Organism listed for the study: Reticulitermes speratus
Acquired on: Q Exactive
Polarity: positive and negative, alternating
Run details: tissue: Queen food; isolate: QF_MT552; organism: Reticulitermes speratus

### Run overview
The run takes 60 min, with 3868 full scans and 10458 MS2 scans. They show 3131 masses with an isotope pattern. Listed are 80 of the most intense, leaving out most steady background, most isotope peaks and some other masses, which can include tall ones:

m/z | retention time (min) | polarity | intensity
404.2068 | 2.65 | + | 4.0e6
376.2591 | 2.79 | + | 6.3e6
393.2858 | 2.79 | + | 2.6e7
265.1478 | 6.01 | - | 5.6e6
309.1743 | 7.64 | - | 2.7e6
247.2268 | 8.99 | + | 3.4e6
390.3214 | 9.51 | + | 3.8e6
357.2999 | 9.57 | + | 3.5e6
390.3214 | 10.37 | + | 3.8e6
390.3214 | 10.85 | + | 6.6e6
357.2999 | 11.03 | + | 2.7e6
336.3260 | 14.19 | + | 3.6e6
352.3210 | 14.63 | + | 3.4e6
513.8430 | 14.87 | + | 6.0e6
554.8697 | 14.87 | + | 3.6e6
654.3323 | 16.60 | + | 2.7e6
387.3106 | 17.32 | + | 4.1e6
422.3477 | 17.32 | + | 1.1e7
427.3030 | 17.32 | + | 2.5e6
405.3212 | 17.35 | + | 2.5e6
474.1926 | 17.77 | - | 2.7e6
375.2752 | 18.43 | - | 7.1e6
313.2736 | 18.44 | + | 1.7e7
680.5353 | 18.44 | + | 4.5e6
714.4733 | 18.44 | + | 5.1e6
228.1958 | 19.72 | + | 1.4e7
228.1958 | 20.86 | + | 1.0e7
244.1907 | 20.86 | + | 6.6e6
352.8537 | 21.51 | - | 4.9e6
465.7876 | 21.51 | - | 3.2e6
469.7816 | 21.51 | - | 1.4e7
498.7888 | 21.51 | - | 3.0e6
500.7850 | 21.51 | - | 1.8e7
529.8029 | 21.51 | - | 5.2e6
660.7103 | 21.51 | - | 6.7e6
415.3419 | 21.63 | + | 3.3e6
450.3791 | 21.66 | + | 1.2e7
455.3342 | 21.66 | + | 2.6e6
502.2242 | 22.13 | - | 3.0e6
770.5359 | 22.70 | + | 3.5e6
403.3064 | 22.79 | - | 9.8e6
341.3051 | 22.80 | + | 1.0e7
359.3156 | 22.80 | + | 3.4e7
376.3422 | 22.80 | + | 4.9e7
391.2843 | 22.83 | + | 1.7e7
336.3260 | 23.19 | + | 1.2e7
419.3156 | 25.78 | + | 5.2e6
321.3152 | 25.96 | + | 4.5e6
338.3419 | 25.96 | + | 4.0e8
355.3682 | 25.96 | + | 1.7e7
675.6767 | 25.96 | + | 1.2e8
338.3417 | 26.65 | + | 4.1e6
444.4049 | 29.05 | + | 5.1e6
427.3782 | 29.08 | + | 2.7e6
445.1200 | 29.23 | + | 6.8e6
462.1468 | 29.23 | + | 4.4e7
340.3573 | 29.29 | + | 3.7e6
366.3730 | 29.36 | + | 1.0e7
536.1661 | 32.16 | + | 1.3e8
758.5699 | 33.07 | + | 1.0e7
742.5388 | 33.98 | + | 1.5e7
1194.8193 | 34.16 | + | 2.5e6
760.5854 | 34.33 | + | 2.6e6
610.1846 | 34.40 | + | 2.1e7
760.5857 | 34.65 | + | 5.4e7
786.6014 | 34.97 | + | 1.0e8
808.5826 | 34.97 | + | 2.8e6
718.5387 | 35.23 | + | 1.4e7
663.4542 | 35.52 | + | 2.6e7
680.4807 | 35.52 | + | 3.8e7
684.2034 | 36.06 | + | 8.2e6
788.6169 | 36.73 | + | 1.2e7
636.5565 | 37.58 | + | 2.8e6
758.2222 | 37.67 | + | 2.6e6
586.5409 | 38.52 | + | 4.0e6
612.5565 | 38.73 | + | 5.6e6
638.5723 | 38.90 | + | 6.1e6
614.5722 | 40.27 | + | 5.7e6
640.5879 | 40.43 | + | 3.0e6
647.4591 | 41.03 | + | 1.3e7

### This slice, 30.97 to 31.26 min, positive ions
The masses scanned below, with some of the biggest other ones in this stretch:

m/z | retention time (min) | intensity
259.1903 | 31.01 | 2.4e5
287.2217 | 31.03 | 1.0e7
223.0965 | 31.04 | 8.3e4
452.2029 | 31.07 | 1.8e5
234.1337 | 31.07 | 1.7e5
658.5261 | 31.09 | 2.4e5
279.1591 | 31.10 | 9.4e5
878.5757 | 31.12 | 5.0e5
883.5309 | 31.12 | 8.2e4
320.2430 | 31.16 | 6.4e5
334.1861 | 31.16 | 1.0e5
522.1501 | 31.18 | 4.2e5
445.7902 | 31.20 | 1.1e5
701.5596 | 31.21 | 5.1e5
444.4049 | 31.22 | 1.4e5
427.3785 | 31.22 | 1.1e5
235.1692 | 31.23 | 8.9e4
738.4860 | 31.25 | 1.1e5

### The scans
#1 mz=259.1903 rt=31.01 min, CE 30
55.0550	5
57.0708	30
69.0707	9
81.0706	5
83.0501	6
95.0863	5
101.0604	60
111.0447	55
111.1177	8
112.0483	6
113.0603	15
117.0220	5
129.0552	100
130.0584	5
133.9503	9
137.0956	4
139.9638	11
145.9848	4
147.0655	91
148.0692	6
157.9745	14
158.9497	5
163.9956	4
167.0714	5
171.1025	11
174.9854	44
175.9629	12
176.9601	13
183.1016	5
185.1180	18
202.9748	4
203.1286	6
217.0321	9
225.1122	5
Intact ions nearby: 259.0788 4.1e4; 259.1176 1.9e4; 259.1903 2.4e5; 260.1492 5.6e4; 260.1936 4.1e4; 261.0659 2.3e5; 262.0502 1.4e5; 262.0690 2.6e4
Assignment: C14H27O4+; most likely C14H26O4 as [M+H]+. No structure assigned.
Chance of each structure for C14H26O4 [M+H]+: 0.49 Diisobutyl adipate, CC(C)COC(=O)CCCCC(=O)OCC(C)C; 0.13 dibutyladipate, CCCCOC(=O)CCCCC(=O)OCCCC; 0.38 other
Peaks: 203.1286: C10H19O4+ loss of C4H8; 185.1180: C10H17O3+ loss of C4H10O; 171.1025: C9H15O3+ loss of C5H12O; 147.0655: C6H11O4+; 137.0956: C9H13O+; 129.0552: C6H9O3+; 113.0603: C6H9O2+; 111.1177: C8H15+; 111.0447: C6H7O2+; 101.0604: C5H9O2+; 95.0863: C7H11+; 83.0501: C5H7O+; 81.0706: C6H9+; 69.0707: C5H9+; 57.0708: C4H9+; 55.0550: C4H7+

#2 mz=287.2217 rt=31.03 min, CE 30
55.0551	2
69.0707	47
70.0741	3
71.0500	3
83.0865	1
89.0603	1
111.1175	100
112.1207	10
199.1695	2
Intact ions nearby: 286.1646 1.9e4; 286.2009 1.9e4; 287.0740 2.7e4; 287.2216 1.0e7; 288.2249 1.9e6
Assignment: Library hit: 2,2,4-Trimethyl-1,3-pentadienol diisobutyrate; C16H30O4; [M+H]+; CC(C)C(=O)OCC(C)(C)C(OC(=O)C(C)C)C(C)C.
Peaks: 111.1175: C8H15+; 71.0500: C4H7O+; 69.0707: C5H9+; 55.0551: C4H7+

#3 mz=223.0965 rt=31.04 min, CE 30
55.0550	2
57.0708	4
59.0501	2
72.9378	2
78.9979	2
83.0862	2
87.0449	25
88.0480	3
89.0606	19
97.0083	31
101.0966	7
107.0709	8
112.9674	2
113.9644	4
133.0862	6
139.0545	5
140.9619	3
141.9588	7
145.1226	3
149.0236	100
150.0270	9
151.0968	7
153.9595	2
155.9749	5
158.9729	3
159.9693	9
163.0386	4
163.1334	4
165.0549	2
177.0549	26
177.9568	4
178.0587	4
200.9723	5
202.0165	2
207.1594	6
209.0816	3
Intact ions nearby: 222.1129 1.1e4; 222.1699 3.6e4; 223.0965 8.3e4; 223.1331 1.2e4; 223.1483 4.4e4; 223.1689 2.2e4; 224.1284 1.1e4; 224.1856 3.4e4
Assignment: Ion formula C12H15O4+; adduct and structure open.
Chance of each structure for C12H14O4 [M+H]+: 0.36 Diethyl phthalate, CCOC(=O)c1ccccc1C(=O)OCC; 0.64 other
Peaks: 177.0549: C10H9O3+ loss of C2H6O; 163.0386: C9H7O3+ loss of C3H8O; 149.0236: C8H5O3+ loss of C4H10O; 139.0545: C11H7+; 107.0709: C4H11O3+; 89.0606: C4H9O2+; 87.0449: C4H7O2+

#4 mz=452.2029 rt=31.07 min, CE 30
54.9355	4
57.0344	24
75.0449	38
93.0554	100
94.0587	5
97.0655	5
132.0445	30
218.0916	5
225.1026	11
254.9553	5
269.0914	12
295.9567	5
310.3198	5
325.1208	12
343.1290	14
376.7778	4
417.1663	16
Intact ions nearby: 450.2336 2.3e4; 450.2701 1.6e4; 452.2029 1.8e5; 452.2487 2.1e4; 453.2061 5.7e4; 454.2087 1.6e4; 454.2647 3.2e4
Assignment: C21H30N3O8+; most likely C21H26N2O8 as [M+NH4]+. No structure assigned.
Chance of each structure for C21H26N2O8 [M+NH4]+: 0.21 O=C(Nc1ccc(Cc2ccc(NC(=O)OCC(O)CO)cc2)cc1)OCC(O)CO (in silico); 0.06 O=C(Nc1ccc(Cc2ccc(NC(=O)OC(CO)CO)cc2)cc1)OC(CO)CO; 0.73 other
Peaks: 417.1663: C21H25N2O7+ loss of H2O + NH3; 343.1290: C18H19N2O5+; 225.1026: C14H13N2O+; 132.0445: C8H6NO+; 97.0655: C6H9O+; 93.0554: C3H9O3+; 75.0449: C3H7O2+; 57.0344: C3H5O+

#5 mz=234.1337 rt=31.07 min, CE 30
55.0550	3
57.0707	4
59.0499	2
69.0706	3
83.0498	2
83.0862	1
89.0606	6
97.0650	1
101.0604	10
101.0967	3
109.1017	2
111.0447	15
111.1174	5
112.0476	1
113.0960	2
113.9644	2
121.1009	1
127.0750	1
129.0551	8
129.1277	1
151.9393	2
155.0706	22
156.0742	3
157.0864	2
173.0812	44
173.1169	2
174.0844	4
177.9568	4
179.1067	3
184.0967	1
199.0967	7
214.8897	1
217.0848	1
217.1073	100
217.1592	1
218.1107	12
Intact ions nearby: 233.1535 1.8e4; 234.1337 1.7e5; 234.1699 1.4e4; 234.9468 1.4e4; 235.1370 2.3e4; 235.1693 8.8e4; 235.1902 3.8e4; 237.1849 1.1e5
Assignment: Ion formula C10H20NO5+; adduct and structure open.
Peaks: 217.1073: C10H17O5+ loss of NH3; 199.0967: C10H15O4+ loss of H2O + NH3; 173.0812: C8H13O4+ loss of C2H7NO; 155.0706: C8H11O3+; 129.0551: C6H9O3+; 111.1174: C8H15+; 111.0447: C6H7O2+; 101.0604: C5H9O2+; 89.0606: C4H9O2+; 57.0707: C4H9+

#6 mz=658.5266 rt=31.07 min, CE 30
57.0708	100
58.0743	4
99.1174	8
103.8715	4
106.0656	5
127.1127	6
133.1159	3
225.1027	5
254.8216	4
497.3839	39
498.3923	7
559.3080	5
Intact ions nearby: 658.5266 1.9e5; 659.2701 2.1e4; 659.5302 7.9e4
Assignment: Tentatively CCCCC(CC)C(=O)OCC(COC(=O)C(CC)CCCC)(COC(=O)C(CC)CCCC)COC(=O)C(CC)CCCC or a related isomer (C37H68O8, [M+NH4]+). Class: Carboxylic acids and derivatives.
Chance of each structure for C37H68O8 [M+NH4]+: 0.43 CCCCC(CC)C(=O)OCC(COC(=O)C(CC)CCCC)(COC(=O)C(CC)CCCC)COC(=O)C(CC)CCCC; 0.13 CCCC(CCC)C(=O)OCC(COC(=O)C(CCC)CCC)(COC(=O)C(CCC)CCC)COC(=O)C(CCC)CCC; 0.05 CC(C)C(C(=O)OCC(COC(=O)C(C(C)C)C(C)C)(COC(=O)C(C(C)C)C(C)C)COC(=O)C(C(C)C)C(C)C)C(C)C; 0.04 [3-octanoyloxy-2,2-bis(octanoyloxymethyl)propyl] octanoate, CCCCCCCC(=O)OCC(COC(=O)CCCCCCC)(COC(=O)CCCCCCC)COC(=O)CCCCCCC; 0.35 other
Peaks: 497.3839: C29H53O6+; 127.1127: C8H15O+; 99.1174: C7H15+; 57.0708: C4H9+

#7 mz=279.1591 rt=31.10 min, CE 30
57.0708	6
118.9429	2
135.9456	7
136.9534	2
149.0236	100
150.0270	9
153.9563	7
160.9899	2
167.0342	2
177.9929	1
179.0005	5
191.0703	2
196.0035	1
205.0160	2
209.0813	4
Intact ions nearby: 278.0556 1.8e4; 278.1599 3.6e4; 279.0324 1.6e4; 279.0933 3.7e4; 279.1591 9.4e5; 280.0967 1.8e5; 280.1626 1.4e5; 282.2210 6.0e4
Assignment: C16H23O4+; most likely C16H22O4 as [M+H]+. No structure assigned. Class: Benzene and substituted derivatives.
Peaks: 149.0236: C8H5O3+; 57.0708: C4H9+

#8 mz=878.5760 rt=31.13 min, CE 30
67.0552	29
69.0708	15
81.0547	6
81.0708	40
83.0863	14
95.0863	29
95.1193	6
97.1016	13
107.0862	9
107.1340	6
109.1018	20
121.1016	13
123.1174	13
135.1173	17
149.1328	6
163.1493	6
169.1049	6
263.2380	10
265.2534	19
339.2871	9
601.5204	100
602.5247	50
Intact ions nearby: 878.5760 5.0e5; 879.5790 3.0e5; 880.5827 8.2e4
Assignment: phosphatidylinositol; PI 36:3; C45H81O13P; [M+NH4]+.
Peaks: 601.5204: C39H69O4+; 265.2534: C18H33O+; 263.2380: C18H31O+; 163.1493: C12H19+; 149.1328: C11H17+; 135.1173: C10H15+; 123.1174: C9H15+; 121.1016: C9H13+; 109.1018: C8H13+; 107.0862: C8H11+; 97.1016: C7H13+; 95.0863: C7H11+; 83.0863: C6H11+; 81.0708: C6H9+; 69.0708: C5H9+; 67.0552: C5H7+

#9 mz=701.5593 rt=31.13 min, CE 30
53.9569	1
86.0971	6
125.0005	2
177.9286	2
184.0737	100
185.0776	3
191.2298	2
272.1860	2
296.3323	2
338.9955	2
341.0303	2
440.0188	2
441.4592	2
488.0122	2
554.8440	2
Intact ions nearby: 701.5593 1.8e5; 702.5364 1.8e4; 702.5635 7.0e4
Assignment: sphingomyelin; SM 34:2;O2; C39H77N2O6P; [M+H]+.
Peaks: 184.0737: C5H15NO4P+; 86.0971: C5H12N+

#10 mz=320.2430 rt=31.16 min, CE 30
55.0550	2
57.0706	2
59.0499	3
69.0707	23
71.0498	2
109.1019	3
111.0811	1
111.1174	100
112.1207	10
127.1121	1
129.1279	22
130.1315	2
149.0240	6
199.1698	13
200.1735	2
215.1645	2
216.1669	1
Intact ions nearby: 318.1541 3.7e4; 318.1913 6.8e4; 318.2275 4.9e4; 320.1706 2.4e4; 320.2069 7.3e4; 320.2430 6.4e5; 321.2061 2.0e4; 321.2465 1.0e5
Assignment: C16H34NO5+; most likely C16H30O5 as [M+NH4]+. No structure assigned.
Peaks: 199.1698: C12H23O2+; 129.1279: C8H17O+; 111.1174: C8H15+; 69.0707: C5H9+

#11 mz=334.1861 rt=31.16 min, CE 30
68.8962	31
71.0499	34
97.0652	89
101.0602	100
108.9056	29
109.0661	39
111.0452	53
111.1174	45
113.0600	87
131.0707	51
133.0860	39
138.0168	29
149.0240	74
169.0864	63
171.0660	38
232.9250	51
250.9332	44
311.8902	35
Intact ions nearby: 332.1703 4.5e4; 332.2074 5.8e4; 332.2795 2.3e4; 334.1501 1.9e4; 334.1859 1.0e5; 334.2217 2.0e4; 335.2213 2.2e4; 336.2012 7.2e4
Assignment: Tentative composition C15H28NO7+. The call may need more than this one scan.
Peaks: 171.0660: C8H11O4+; 169.0864: C9H13O3+; 149.0240: C8H5O3+; 133.0860: C6H13O3+; 131.0707: C6H11O3+; 113.0600: C6H9O2+; 111.1174: C8H15+; 111.0452: C6H7O2+; 101.0602: C5H9O2+; 97.0652: C6H9O+; 71.0499: C4H7O+

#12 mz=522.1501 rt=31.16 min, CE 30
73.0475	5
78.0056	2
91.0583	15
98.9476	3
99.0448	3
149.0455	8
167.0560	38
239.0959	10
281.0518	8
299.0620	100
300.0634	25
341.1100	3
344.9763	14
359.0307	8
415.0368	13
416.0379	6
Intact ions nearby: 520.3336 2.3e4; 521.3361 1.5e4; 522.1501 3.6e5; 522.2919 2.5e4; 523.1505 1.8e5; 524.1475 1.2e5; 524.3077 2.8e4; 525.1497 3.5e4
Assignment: Likely siloxane background ion.

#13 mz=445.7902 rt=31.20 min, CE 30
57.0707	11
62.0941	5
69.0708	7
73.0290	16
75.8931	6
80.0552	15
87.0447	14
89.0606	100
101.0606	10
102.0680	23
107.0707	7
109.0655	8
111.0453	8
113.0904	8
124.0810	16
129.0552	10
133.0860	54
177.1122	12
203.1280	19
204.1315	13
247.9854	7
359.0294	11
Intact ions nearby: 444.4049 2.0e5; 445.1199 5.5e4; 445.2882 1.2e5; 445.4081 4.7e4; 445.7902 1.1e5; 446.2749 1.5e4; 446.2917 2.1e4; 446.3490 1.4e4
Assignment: No confident formula. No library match. The spectrum may be mixed.

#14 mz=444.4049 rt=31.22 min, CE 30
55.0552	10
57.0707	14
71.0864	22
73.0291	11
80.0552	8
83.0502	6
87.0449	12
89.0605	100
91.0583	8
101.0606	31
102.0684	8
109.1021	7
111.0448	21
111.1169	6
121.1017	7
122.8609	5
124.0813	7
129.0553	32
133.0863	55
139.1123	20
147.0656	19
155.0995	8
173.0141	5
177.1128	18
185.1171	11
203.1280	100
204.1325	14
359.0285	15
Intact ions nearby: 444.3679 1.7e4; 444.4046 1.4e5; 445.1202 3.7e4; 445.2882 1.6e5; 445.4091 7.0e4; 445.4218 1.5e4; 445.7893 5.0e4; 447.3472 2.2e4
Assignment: C26H54NO4+; most likely C26H50O4 as [M+NH4]+. No structure assigned.
Chance of each structure for C26H50O4 [M+NH4]+: 0.25 Dioctyl sebacate, CCCCCCCCOC(=O)CCCCCCCCC(=O)OCCCCCCCC; 0.11 bis (2ethylhexyl) sebacate, CCCCC(CC)COC(=O)CCCCCCCCC(=O)OCC(CC)CCCC; 0.07 bis(6-methylheptyl) decanedioate, CC(C)CCCCCOC(=O)CCCCCCCCC(=O)OCCCCCC(C)C; 0.57 other
Peaks: 203.1280: C10H19O4+; 185.1171: C10H17O3+; 147.0656: C6H11O4+; 139.1123: C9H15O+; 129.0553: C6H9O3+; 121.1017: C9H13+; 111.1169: C8H15+; 111.0448: C6H7O2+; 109.1021: C8H13+; 101.0606: C5H9O2+; 87.0449: C4H7O2+; 83.0502: C5H7O+; 73.0291: C3H5O2+; 71.0864: C5H11+; 57.0707: C4H9+; 55.0552: C4H7+

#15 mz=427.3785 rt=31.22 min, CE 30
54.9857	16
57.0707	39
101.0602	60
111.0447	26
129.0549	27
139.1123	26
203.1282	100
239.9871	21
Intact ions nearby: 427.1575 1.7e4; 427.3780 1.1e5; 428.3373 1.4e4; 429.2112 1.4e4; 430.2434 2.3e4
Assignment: C26H51O4+; most likely C26H50O4 as [M+H]+. No structure assigned.
Chance of each structure for C26H50O4 [M+H]+: 0.09 Dioctyl sebacate, CCCCCCCCOC(=O)CCCCCCCCC(=O)OCCCCCCCC; 0.09 bis (2ethylhexyl) sebacate, CCCCC(CC)COC(=O)CCCCCCCCC(=O)OCC(CC)CCCC; 0.05 bis(6-methylheptyl) decanedioate, CC(C)CCCCCOC(=O)CCCCCCCCC(=O)OCCCCCC(C)C; 0.03 bis(8-methylnonyl) hexanedioate, CC(C)CCCCCCCOC(=O)CCCCC(=O)OCCCCCCCC(C)C; 0.74 other
Peaks: 203.1282: C10H19O4+; 139.1123: C9H15O+; 129.0549: C6H9O3+; 111.0447: C6H7O2+; 101.0602: C5H9O2+; 57.0707: C4H9+

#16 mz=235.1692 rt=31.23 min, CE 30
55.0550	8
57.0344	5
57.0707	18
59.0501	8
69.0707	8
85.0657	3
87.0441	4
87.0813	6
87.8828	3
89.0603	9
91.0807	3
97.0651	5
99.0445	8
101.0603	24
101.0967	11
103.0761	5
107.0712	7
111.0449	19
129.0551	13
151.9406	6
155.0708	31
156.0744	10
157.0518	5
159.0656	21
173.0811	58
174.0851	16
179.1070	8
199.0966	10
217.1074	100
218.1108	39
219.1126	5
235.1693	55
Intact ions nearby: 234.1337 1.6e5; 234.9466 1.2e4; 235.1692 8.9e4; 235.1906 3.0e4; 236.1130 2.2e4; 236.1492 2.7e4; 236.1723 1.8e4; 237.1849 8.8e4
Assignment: Tentative composition C15H23O2+. The call may need more than this one scan. Much of the strong signal is not assigned to this ion.

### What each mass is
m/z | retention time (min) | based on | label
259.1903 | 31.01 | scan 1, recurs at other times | probably C14H26O4 [M+H]+ (perhaps background, or a peak's tail)
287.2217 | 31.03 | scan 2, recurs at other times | putatively 2,2,4-Trimethyl-1,3-pentadienol diisobutyrate, C16H30O4 [M+H]+, usually a lab contaminant (perhaps background, or a peak's tail)
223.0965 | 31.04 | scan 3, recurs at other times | C12H15O4+ (perhaps background, or a peak's tail)
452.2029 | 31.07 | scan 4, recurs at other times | probably C21H26N2O8 [M+NH4]+ (perhaps background, or a peak's tail)
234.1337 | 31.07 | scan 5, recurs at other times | C10H20NO5+ (perhaps background, or a peak's tail)
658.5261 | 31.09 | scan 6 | tentatively CCCCC(CC)C(=O)OCC(COC(=O)C(CC)CCCC)(COC(=O)C(CC)CCCC)COC(=O)C(CC)CCCC or an isomer, C37H68O8 [M+NH4]+, usually a lab contaminant
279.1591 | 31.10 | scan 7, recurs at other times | probably C16H22O4 [M+H]+ (perhaps background, or a peak's tail)
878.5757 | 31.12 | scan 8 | PI 36:3, C45H81O13P [M+NH4]+
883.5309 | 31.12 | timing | probably [M+Na]+ of the molecule that gives 878.5757 (PI 36:3)
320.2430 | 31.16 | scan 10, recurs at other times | probably C16H30O5 [M+NH4]+ (perhaps background, or a peak's tail)
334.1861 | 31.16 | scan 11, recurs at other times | tentatively C15H28NO7+ (perhaps background, or a peak's tail)
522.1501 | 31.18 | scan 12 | probably a siloxane background ion
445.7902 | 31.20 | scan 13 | unassigned
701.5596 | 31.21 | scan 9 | SM 34:2;O2, C39H77N2O6P [M+H]+
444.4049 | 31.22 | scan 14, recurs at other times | probably C26H50O4 [M+NH4]+ (perhaps background, or a peak's tail)
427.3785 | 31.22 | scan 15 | probably C26H50O4 [M+H]+
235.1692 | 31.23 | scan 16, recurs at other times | tentatively C15H23O2+ (the spectrum may be mixed) (perhaps background, or a peak's tail)
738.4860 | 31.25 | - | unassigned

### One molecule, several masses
- At 31.12 min, 2 masses probably come from one molecule, PI 36:3 (C45H81O13P): 878.5757 [M+NH4]+ and 883.5309 [M+Na]+.